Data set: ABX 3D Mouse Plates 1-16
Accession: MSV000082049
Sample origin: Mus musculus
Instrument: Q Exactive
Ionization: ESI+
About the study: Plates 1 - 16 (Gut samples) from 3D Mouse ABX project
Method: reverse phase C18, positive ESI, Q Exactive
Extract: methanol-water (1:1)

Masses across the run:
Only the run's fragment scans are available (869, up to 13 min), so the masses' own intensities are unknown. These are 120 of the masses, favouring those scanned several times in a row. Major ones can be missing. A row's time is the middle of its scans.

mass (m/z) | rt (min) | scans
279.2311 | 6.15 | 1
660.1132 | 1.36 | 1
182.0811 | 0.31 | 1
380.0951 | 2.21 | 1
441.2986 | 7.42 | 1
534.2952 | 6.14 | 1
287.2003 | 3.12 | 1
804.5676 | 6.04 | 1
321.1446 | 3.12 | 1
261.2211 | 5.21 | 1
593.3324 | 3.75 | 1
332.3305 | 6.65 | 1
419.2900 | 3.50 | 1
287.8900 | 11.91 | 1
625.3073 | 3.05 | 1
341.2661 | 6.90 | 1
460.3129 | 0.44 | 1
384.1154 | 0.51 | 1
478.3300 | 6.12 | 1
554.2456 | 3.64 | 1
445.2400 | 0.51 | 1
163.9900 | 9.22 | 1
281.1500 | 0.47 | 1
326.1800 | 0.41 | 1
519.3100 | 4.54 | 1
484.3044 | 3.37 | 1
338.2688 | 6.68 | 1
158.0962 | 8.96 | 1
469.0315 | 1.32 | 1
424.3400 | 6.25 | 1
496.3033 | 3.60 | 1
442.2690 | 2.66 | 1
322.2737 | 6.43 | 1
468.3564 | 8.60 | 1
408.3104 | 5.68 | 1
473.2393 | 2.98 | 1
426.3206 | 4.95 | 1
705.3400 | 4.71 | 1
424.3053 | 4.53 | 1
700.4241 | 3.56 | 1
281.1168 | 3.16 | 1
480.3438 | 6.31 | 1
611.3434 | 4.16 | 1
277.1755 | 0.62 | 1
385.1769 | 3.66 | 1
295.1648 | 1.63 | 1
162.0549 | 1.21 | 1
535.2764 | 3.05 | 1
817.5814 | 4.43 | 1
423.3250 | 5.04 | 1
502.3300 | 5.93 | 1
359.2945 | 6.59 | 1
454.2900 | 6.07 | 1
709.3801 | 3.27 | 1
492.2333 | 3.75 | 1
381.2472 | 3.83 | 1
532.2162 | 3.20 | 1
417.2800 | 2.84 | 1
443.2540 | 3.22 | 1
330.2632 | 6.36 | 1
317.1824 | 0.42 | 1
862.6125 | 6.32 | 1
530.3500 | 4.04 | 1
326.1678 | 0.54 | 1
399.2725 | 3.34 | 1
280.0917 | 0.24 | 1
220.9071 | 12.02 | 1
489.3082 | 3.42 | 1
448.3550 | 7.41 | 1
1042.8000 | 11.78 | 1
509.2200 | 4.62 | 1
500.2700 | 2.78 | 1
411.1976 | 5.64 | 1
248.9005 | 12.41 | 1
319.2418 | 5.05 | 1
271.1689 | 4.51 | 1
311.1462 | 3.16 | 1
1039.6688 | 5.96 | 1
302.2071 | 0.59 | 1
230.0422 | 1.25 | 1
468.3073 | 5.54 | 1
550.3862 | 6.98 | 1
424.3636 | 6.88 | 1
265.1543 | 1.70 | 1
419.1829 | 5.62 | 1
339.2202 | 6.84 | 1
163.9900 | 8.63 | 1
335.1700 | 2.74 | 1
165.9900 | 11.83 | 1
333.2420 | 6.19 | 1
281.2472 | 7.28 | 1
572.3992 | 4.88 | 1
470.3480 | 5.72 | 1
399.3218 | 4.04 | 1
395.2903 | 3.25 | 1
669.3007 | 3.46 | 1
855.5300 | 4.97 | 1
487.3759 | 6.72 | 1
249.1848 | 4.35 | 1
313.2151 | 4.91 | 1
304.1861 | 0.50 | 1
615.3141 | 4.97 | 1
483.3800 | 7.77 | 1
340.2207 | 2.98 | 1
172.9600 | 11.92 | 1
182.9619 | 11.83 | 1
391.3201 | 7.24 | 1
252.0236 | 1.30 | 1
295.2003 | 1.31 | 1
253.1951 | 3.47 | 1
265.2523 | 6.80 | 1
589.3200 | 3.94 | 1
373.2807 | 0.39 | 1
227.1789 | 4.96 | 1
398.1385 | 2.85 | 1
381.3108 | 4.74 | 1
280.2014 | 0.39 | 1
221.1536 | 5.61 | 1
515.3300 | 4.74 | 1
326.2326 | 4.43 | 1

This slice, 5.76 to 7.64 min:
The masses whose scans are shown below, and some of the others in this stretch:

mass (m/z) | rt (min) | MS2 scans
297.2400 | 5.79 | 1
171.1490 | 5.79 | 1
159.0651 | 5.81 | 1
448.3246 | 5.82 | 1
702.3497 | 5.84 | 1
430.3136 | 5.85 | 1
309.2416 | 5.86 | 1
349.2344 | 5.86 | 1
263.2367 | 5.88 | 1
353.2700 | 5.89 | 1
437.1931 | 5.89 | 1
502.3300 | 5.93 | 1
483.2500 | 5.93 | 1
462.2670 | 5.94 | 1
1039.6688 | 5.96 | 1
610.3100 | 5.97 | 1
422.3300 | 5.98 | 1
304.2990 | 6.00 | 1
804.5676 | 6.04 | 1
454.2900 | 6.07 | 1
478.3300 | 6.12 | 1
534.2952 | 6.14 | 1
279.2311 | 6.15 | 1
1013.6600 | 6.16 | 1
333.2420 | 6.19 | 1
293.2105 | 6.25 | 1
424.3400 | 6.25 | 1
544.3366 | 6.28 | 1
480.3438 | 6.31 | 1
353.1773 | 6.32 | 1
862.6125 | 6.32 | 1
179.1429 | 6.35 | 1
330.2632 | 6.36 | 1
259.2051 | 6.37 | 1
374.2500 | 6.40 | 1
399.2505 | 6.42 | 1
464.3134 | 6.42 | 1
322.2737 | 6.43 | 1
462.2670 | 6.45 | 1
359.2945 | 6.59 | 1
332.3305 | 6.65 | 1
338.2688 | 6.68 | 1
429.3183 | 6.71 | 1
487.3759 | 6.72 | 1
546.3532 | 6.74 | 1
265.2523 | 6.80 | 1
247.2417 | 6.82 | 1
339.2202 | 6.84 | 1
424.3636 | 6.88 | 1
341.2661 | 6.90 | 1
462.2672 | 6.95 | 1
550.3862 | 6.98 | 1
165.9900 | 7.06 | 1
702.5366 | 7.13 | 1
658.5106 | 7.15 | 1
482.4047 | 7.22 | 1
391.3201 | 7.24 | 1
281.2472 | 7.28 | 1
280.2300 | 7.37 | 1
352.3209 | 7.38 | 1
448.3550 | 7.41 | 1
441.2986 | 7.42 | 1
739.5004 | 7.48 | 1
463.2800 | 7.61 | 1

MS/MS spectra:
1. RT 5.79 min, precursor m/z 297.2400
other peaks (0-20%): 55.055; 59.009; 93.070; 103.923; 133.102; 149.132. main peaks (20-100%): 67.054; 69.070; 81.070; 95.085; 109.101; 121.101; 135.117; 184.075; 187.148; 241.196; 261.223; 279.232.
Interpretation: Fragments with one fitting formula: 95.085 C7H11+, 93.070 C7H9+, 81.070 C6H9+, 69.070 C5H9+, 67.054 C5H7+. No formula scored well. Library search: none.

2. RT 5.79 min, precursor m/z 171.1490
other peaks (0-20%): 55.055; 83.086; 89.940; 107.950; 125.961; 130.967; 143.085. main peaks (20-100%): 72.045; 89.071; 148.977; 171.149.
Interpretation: [M+H]+ of C9H18N2O; best candidate, uncertain: 3-Cyclohexyl-1,1-dimethylurea, CN(C)C(=O)NC1CCCCC1.
Candidates for C9H18N2O [M+H]+, with the chance of each: 3-Cyclohexyl-1,1-dimethylurea, CN(C)C(=O)NC1CCCCC1, p=57% | something else, p=43%
Peak assignments: 171.149 precursor | 89.071 C3H9N2O+ (C6H10 lost) | 83.086 C6H11+ (C3H8N2O lost) | 72.045 C3H6NO+ (C6H13N lost) | 55.055 C4H7+

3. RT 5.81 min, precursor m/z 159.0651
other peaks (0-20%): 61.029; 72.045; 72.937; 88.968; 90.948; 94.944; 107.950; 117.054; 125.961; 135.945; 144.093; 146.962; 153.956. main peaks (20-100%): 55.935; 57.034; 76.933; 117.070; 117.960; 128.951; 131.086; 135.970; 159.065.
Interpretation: Likely formula C7H10O4 ([M+H]+, ion C7H11O4+).

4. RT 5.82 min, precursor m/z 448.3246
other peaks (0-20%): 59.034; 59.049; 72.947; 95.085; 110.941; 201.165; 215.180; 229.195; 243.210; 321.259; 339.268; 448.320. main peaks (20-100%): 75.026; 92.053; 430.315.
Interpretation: Best ion formula, uncertain: C27H46NO2S+.
Candidates for C27H47NO3S [M+H-H2O]+, with the chance of each: CSCCNC(=O)CCC(C)C1CCC2C3C(O)CC4CC(O)CCC4(C)C3CCC12C, p=41% | CSCCNC(=O)CCC(C)C1CCC2C3CCC4CC(O)CCC4(C)C3CC(O)C12C, p=5% | something else, p=54%
Peak assignments: 448.320 precursor | 430.315 C27H44NOS+ (H2O lost) | 339.268 C24H35O+ | 321.259 C24H33+ | 243.210 C18H27+ | 229.195 C17H25+ | 215.180 C16H23+ | 201.165 C15H21+ | 95.085 C7H11+ | 92.053 C3H10NS+ | 75.026 C3H7S+ | 59.049 C3H7O+

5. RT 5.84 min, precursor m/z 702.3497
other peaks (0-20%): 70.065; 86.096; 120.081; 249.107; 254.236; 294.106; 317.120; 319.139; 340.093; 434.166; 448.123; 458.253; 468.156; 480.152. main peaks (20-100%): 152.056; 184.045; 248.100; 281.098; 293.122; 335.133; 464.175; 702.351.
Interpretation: Likely formula C33H53N5O8S ([M+Na]+, ion C33H53N5NaO8S+).
Peak assignments: 702.351 precursor | 480.152 C18H27N5NaO7S+ | 248.100 C10H15N3NaO3+ | 184.045 C4H10NO7+ | 152.056 C4H10NO5+ | 120.081 C8H10N+ | 86.096 C5H12N+ | 70.065 C4H8N+

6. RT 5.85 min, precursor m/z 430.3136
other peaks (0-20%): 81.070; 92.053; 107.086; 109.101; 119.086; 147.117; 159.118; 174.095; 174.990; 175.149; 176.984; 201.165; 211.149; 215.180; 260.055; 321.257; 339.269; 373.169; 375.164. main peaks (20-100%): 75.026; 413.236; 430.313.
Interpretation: Likely formula C27H47NO3S ([M+H-2H2O]+, ion C27H44NOS+). A better scan would help confirm this.
Candidates for C27H47NO3S [M+H-2H2O]+, with the chance of each: CSCCNC(=O)CCC(C)C1CCC2C3C(O)CC4CC(O)CCC4(C)C3CCC12C, p=17% | CSCCNC(=O)CCC(C)C1CCC2C3CC(O)C4CC(O)CCC4(C)C3CCC12C (in silico), p=8% | CSCCNC(=O)CCC(C)C1CCC2C3CCC4CC(O)CCC4(C)C3CC(O)C12C, p=3% | something else, p=72%
Peak assignments: 430.313 precursor | 339.269 C24H35O+ (C3H9NS lost) | 321.257 C24H33+ | 215.180 C16H23+ | 175.149 C13H19+ | 174.095 C8H16NOS+ | 159.118 C12H15+ | 147.117 C11H15+ | 119.086 C9H11+ | 109.101 C8H13+ | 107.086 C8H11+ | 92.053 C3H10NS+ | 81.070 C6H9+ | 75.026 C3H7S+

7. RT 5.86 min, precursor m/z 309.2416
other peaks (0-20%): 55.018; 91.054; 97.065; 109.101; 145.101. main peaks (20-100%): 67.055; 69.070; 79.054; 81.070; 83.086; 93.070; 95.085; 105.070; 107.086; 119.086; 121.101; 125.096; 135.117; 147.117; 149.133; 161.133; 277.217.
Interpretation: A weak lead: FA 18:3;O methyl ester, C19H32O3, [M+H]+.
Peak assignments: 277.217 C18H29O2+ (CH4O lost) | 161.133 C12H17+ | 149.133 C11H17+ | 147.117 C11H15+ | 145.101 C11H13+ | 135.117 C10H15+ | 125.096 C8H13O+ | 121.101 C9H13+ | 119.086 C9H11+ | 109.101 C8H13+ | 107.086 C8H11+ | 105.070 C8H9+ | 97.065 C6H9O+ | 95.085 C7H11+ | 93.070 C7H9+ | 91.054 C7H7+ | 83.086 C6H11+ | 81.070 C6H9+ | 79.054 C6H7+ | 69.070 C5H9+ | 67.055 C5H7+ | 55.018 C3H3O+

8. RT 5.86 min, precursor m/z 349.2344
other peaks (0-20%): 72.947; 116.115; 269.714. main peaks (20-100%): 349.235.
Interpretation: Ion formula C19H34NaO4+; adduct and structure open. Another ion of the same compound would help confirm this.

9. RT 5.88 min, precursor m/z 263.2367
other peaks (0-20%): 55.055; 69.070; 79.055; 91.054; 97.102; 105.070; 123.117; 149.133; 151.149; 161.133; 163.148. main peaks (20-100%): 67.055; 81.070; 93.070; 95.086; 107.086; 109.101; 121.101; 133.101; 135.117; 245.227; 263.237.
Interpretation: Ion formula C18H31O+; adduct and structure open. Class: Fatty Acyls.
Peak assignments: 263.237 precursor | 245.227 C18H29+ (H2O lost) | 163.148 C12H19+ | 161.133 C12H17+ | 151.149 C11H19+ | 149.133 C11H17+ | 135.117 C10H15+ | 133.101 C10H13+ | 123.117 C9H15+ | 121.101 C9H13+ | 109.101 C8H13+ | 107.086 C8H11+ | 105.070 C8H9+ | 97.102 C7H13+ | 95.086 C7H11+ | 93.070 C7H9+ | 91.054 C7H7+ | 81.070 C6H9+ | 79.055 C6H7+ | 69.070 C5H9+ | 67.055 C5H7+ | 55.055 C4H7+

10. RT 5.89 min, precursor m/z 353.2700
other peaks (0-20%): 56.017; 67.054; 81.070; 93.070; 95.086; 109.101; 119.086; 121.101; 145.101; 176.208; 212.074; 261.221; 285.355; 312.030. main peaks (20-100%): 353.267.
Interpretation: A weak lead: MG 18:3, C21H36O4, [M+H]+.
Peak assignments: 353.267 precursor | 261.221 C18H29O+ (C3H8O3 lost) | 145.101 C11H13+ | 121.101 C9H13+ | 119.086 C9H11+ | 109.101 C8H13+ | 95.086 C7H11+ | 93.070 C7H9+ | 81.070 C6H9+ | 67.054 C5H7+

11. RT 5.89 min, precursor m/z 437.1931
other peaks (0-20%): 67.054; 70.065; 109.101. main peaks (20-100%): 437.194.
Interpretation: Best ion formula, uncertain: C22H25N6O4+.
Candidates for C22H24N6O4 [M+H]+, with the chance of each: Cc1ccc(-n2nc(-c3noc(C(=O)NCCC4=CCCCC4)n3)c(=O)n(C)c2=O)cc1, p=23% | CCn1c(=O)c(-c2noc(C(=O)NCCC3=CCCCC3)n2)nn(-c2ccccc2)c1=O, p=6% | something else, p=71%
Peak assignments: 437.194 precursor | 109.101 C8H13+ | 70.065 C4H8N+ | 67.054 C5H7+

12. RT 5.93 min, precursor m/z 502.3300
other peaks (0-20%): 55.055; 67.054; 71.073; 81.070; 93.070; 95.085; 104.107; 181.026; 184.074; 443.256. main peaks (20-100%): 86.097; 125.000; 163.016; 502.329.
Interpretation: Likely formula C26H48NO6P ([M+H]+, ion C26H49NO6P+). Class: Glycerophospholipids.
Peak assignments: 502.329 precursor | 443.256 C23H40O6P+ (C3H9N lost) | 184.074 C5H15NO4P+ | 163.016 C5H8O4P+ | 125.000 C2H6O4P+ | 104.107 C5H14NO+ | 95.085 C7H11+ | 93.070 C7H9+ | 86.097 C5H12N+ | 81.070 C6H9+ | 67.054 C5H7+

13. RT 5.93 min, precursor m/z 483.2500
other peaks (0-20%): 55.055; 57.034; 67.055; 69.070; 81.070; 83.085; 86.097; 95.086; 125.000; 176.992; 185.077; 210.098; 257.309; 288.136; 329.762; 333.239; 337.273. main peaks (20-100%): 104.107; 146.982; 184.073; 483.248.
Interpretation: Fragments with one fitting formula: 104.107 C5H14NO+, 95.086 C7H11+, 86.097 C5H12N+, 81.070 C6H9+, 69.070 C5H9+, 67.055 C5H7+, 55.055 C4H7+. Commonly read as 104.107 (choline), though other structures fit. No formula scored well. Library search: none.

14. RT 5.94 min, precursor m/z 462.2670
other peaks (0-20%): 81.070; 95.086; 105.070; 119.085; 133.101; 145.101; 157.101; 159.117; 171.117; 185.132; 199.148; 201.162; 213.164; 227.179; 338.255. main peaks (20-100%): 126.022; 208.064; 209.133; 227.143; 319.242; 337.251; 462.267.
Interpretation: Best ion formula, uncertain: C26H40NO4S+.
Peak assignments: 462.267 precursor | 337.251 C24H33O+ | 319.242 C24H31+ | 227.179 C17H23+ | 227.143 C16H19O+ | 213.164 C16H21+ | 209.133 C16H17+ | 208.064 C7H14NO4S+ | 199.148 C15H19+ | 185.132 C14H17+ | 171.117 C13H15+ | 159.117 C12H15+ | 157.101 C12H13+ | 145.101 C11H13+ | 133.101 C10H13+ | 126.022 C2H8NO3S+ | 119.085 C9H11+ | 105.070 C8H9+ | 95.086 C7H11+ | 81.070 C6H9+

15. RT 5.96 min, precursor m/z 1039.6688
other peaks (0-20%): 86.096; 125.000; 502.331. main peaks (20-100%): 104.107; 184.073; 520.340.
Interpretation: Best ion formula, uncertain: C52H101N2O14P2+. Class: Glycerophospholipids.
Peak assignments: 184.073 C5H15NO4P+ | 104.107 C5H14NO+ | 86.096 C5H12N+

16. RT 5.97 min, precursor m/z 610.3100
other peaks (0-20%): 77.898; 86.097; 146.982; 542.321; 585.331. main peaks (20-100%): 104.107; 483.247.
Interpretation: Fragments with one fitting formula: 104.107 C5H14NO+, 86.097 C5H12N+. Commonly read as 104.107 (choline), 86.097 (leucine or isoleucine immonium), though other structures fit. Candidate ion formulas, none certain: C29H50NNaO9P+, score 0.15. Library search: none.

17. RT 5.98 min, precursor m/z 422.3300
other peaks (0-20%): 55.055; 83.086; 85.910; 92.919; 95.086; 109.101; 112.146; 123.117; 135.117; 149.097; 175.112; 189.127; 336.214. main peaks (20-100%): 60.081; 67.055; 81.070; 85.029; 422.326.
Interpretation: Fragments with one fitting formula: 149.097 C10H13O+, 135.117 C10H15+, 123.117 C9H15+, 109.101 C8H13+, 95.086 C7H11+, 85.029 C4H5O2+, 81.070 C6H9+, 67.055 C5H7+, 60.081 C3H10N+. Commonly read as 85.029 (the acylcarnitine marker), though other structures fit. Candidate ion formulas, none certain: C22H48NO4S+, score 0.15. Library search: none.

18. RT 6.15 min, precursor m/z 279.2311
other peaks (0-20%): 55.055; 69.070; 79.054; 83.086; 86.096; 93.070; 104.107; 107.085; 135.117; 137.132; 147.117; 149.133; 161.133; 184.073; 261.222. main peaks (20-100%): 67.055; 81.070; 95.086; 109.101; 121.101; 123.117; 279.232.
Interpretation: [M+H]+ of FA 18:3, C18H30O2; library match, given at the level the spectrum supports. Belongs to fatty acid.
Peak assignments: 279.232 precursor | 261.222 C18H29O+ (H2O lost) | 161.133 C12H17+ | 149.133 C11H17+ | 147.117 C11H15+ | 137.132 C10H17+ | 135.117 C10H15+ | 123.117 C9H15+ | 121.101 C9H13+ | 109.101 C8H13+ | 107.085 C8H11+ | 95.086 C7H11+ | 93.070 C7H9+ | 83.086 C6H11+ | 81.070 C6H9+ | 79.054 C6H7+ | 69.070 C5H9+ | 67.055 C5H7+ | 55.055 C4H7+

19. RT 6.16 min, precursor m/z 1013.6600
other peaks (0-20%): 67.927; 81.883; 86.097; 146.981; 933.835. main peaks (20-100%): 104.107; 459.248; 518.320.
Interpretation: Fragments with one fitting formula: 104.107 C5H14NO+, 86.097 C5H12N+. Commonly read as 104.107 (choline), 86.097 (leucine or isoleucine immonium), though other structures fit. No formula scored well. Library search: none.

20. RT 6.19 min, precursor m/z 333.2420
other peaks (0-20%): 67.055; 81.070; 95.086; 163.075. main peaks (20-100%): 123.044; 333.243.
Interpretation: Ion formula C21H33O3+; adduct and structure open.
Peak assignments: 333.243 precursor | 163.075 C10H11O2+ | 123.044 C7H7O2+ | 81.070 C6H9+ | 67.055 C5H7+

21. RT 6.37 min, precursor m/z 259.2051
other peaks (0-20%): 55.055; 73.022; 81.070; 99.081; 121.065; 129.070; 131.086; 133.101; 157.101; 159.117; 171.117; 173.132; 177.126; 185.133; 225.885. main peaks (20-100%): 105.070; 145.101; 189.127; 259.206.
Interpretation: Ion formula C18H27O+; adduct and structure open.
Peak assignments: 259.206 precursor | 189.127 C13H17O+ (C5H10 lost) | 185.133 C14H17+ (C4H10O lost) | 177.126 C12H17O+ (C6H10 lost) | 173.132 C13H17+ (C5H10O lost) | 171.117 C13H15+ (C5H12O lost) | 159.117 C12H15+ | 157.101 C12H13+ | 145.101 C11H13+ | 133.101 C10H13+ | 131.086 C10H11+ | 129.070 C10H9+ | 121.065 C8H9O+ | 105.070 C8H9+ | 99.081 C6H11O+ | 81.070 C6H9+ | 55.055 C4H7+

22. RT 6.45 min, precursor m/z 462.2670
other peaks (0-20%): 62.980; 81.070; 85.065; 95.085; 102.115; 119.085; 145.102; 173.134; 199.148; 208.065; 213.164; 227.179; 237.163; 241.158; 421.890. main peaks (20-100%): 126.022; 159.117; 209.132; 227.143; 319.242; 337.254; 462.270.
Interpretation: Best ion formula, uncertain: C26H40NO4S+.
Peak assignments: 462.270 precursor | 337.254 C24H33O+ | 319.242 C24H31+ | 241.158 C17H21O+ | 227.179 C17H23+ | 227.143 C16H19O+ | 213.164 C16H21+ | 209.132 C16H17+ | 208.065 C7H14NO4S+ | 199.148 C15H19+ | 159.117 C12H15+ | 145.102 C11H13+ | 126.022 C2H8NO3S+ | 119.085 C9H11+ | 95.085 C7H11+ | 85.065 C5H9O+ | 81.070 C6H9+

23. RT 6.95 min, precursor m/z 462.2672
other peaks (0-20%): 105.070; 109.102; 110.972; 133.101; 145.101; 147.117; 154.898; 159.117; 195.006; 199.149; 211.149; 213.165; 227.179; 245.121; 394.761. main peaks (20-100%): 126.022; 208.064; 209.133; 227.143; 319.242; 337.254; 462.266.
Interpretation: Best ion formula, uncertain: C26H40NO4S+.
Peak assignments: 462.266 precursor | 337.254 C24H33O+ | 319.242 C24H31+ | 245.121 C12H21O3S+ | 227.179 C17H23+ | 227.143 C16H19O+ | 211.149 C16H19+ | 209.133 C16H17+ | 208.064 C7H14NO4S+ | 199.149 C15H19+ | 159.117 C12H15+ | 147.117 C11H15+ | 145.101 C11H13+ | 133.101 C10H13+ | 126.022 C2H8NO3S+ | 109.102 C8H13+ | 105.070 C8H9+

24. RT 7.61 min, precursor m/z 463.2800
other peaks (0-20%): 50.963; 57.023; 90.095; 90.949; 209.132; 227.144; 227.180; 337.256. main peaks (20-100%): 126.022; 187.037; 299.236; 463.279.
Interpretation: Best ion formula, uncertain: C28H40NaO4+.
Peak assignments: 463.279 precursor | 299.236 C19H32NaO+ | 227.180 C17H23+ | 227.144 C16H19O+ | 209.132 C16H17+ | 187.037 C9H8NaO3+

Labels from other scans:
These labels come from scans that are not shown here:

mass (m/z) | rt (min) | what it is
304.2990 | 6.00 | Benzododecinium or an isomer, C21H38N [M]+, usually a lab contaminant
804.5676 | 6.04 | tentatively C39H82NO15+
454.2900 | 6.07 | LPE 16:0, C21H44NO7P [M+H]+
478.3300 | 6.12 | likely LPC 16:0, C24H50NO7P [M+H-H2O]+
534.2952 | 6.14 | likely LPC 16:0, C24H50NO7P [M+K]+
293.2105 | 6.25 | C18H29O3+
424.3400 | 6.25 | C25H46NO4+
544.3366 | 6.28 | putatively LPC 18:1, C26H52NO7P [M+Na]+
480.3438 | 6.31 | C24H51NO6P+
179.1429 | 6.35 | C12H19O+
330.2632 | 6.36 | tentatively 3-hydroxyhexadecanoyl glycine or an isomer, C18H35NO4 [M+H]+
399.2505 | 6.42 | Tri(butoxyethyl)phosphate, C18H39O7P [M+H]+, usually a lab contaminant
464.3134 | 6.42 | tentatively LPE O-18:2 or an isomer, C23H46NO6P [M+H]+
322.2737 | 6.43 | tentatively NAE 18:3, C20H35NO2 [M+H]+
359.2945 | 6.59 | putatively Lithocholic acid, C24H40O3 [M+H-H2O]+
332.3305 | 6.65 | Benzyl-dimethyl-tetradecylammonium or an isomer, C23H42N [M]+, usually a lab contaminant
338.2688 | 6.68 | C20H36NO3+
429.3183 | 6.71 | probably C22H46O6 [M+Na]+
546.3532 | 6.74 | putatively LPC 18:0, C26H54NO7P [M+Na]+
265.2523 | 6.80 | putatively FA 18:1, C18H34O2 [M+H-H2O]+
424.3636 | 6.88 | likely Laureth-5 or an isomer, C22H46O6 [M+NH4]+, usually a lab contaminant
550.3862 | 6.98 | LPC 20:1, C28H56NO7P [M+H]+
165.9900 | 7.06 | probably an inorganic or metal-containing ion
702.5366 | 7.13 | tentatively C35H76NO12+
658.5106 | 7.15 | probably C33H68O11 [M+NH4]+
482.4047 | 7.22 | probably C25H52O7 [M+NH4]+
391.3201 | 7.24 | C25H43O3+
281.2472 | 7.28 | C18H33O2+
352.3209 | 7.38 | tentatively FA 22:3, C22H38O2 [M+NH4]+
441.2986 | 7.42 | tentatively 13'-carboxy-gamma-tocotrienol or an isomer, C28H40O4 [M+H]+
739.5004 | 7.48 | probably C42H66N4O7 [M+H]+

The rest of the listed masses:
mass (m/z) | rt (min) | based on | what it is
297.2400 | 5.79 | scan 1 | no label
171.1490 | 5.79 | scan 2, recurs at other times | tentatively 3-Cyclohexyl-1,1-dimethylurea, C9H18N2O [M+H]+ (perhaps background, or a peak's tail)
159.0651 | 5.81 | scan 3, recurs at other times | probably C7H10O4 [M+H]+ (perhaps background, or a peak's tail)
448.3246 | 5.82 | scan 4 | tentatively C27H46NO2S+
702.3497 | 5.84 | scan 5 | probably C33H53N5O8S [M+Na]+
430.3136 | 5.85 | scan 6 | probably C27H47NO3S [M+H-2H2O]+
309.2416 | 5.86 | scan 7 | tentatively FA 18:3;O methyl ester, C19H32O3 [M+H]+
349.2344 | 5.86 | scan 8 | probably C19H34NaO4+
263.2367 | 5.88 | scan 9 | C18H31O+
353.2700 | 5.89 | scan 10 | tentatively MG 18:3, C21H36O4 [M+H]+
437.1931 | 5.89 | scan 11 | tentatively C22H25N6O4+
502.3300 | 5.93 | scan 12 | probably C26H48NO6P [M+H]+
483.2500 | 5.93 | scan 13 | no label
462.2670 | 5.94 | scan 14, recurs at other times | tentatively C26H40NO4S+ (perhaps background, or a peak's tail)
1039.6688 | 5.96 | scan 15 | tentatively C52H101N2O14P2+
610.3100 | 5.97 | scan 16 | no label
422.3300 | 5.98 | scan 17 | no label
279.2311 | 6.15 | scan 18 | putatively FA 18:3, C18H30O2 [M+H]+
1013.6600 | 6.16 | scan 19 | no label
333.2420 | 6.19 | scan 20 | C21H33O3+
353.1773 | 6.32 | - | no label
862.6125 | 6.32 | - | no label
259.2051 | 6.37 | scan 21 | C18H27O+
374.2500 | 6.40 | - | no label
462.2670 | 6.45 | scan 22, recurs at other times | tentatively C26H40NO4S+ (perhaps background, or a peak's tail)
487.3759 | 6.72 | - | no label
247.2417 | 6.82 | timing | probably [M+H-2H2O]+ of the molecule that gives 265.2523 (putatively FA 18:1)
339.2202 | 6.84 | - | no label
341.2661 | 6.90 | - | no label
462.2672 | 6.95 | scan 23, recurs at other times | tentatively C26H40NO4S+ (perhaps background, or a peak's tail)
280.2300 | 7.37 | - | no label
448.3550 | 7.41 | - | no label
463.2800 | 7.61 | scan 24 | tentatively C28H40NaO4+

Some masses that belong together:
- At 6.80 min, 2 masses probably come from one molecule, putatively FA 18:1 (C18H34O2): 265.2523 [M+H-H2O]+ and 247.2417 [M+H-2H2O]+.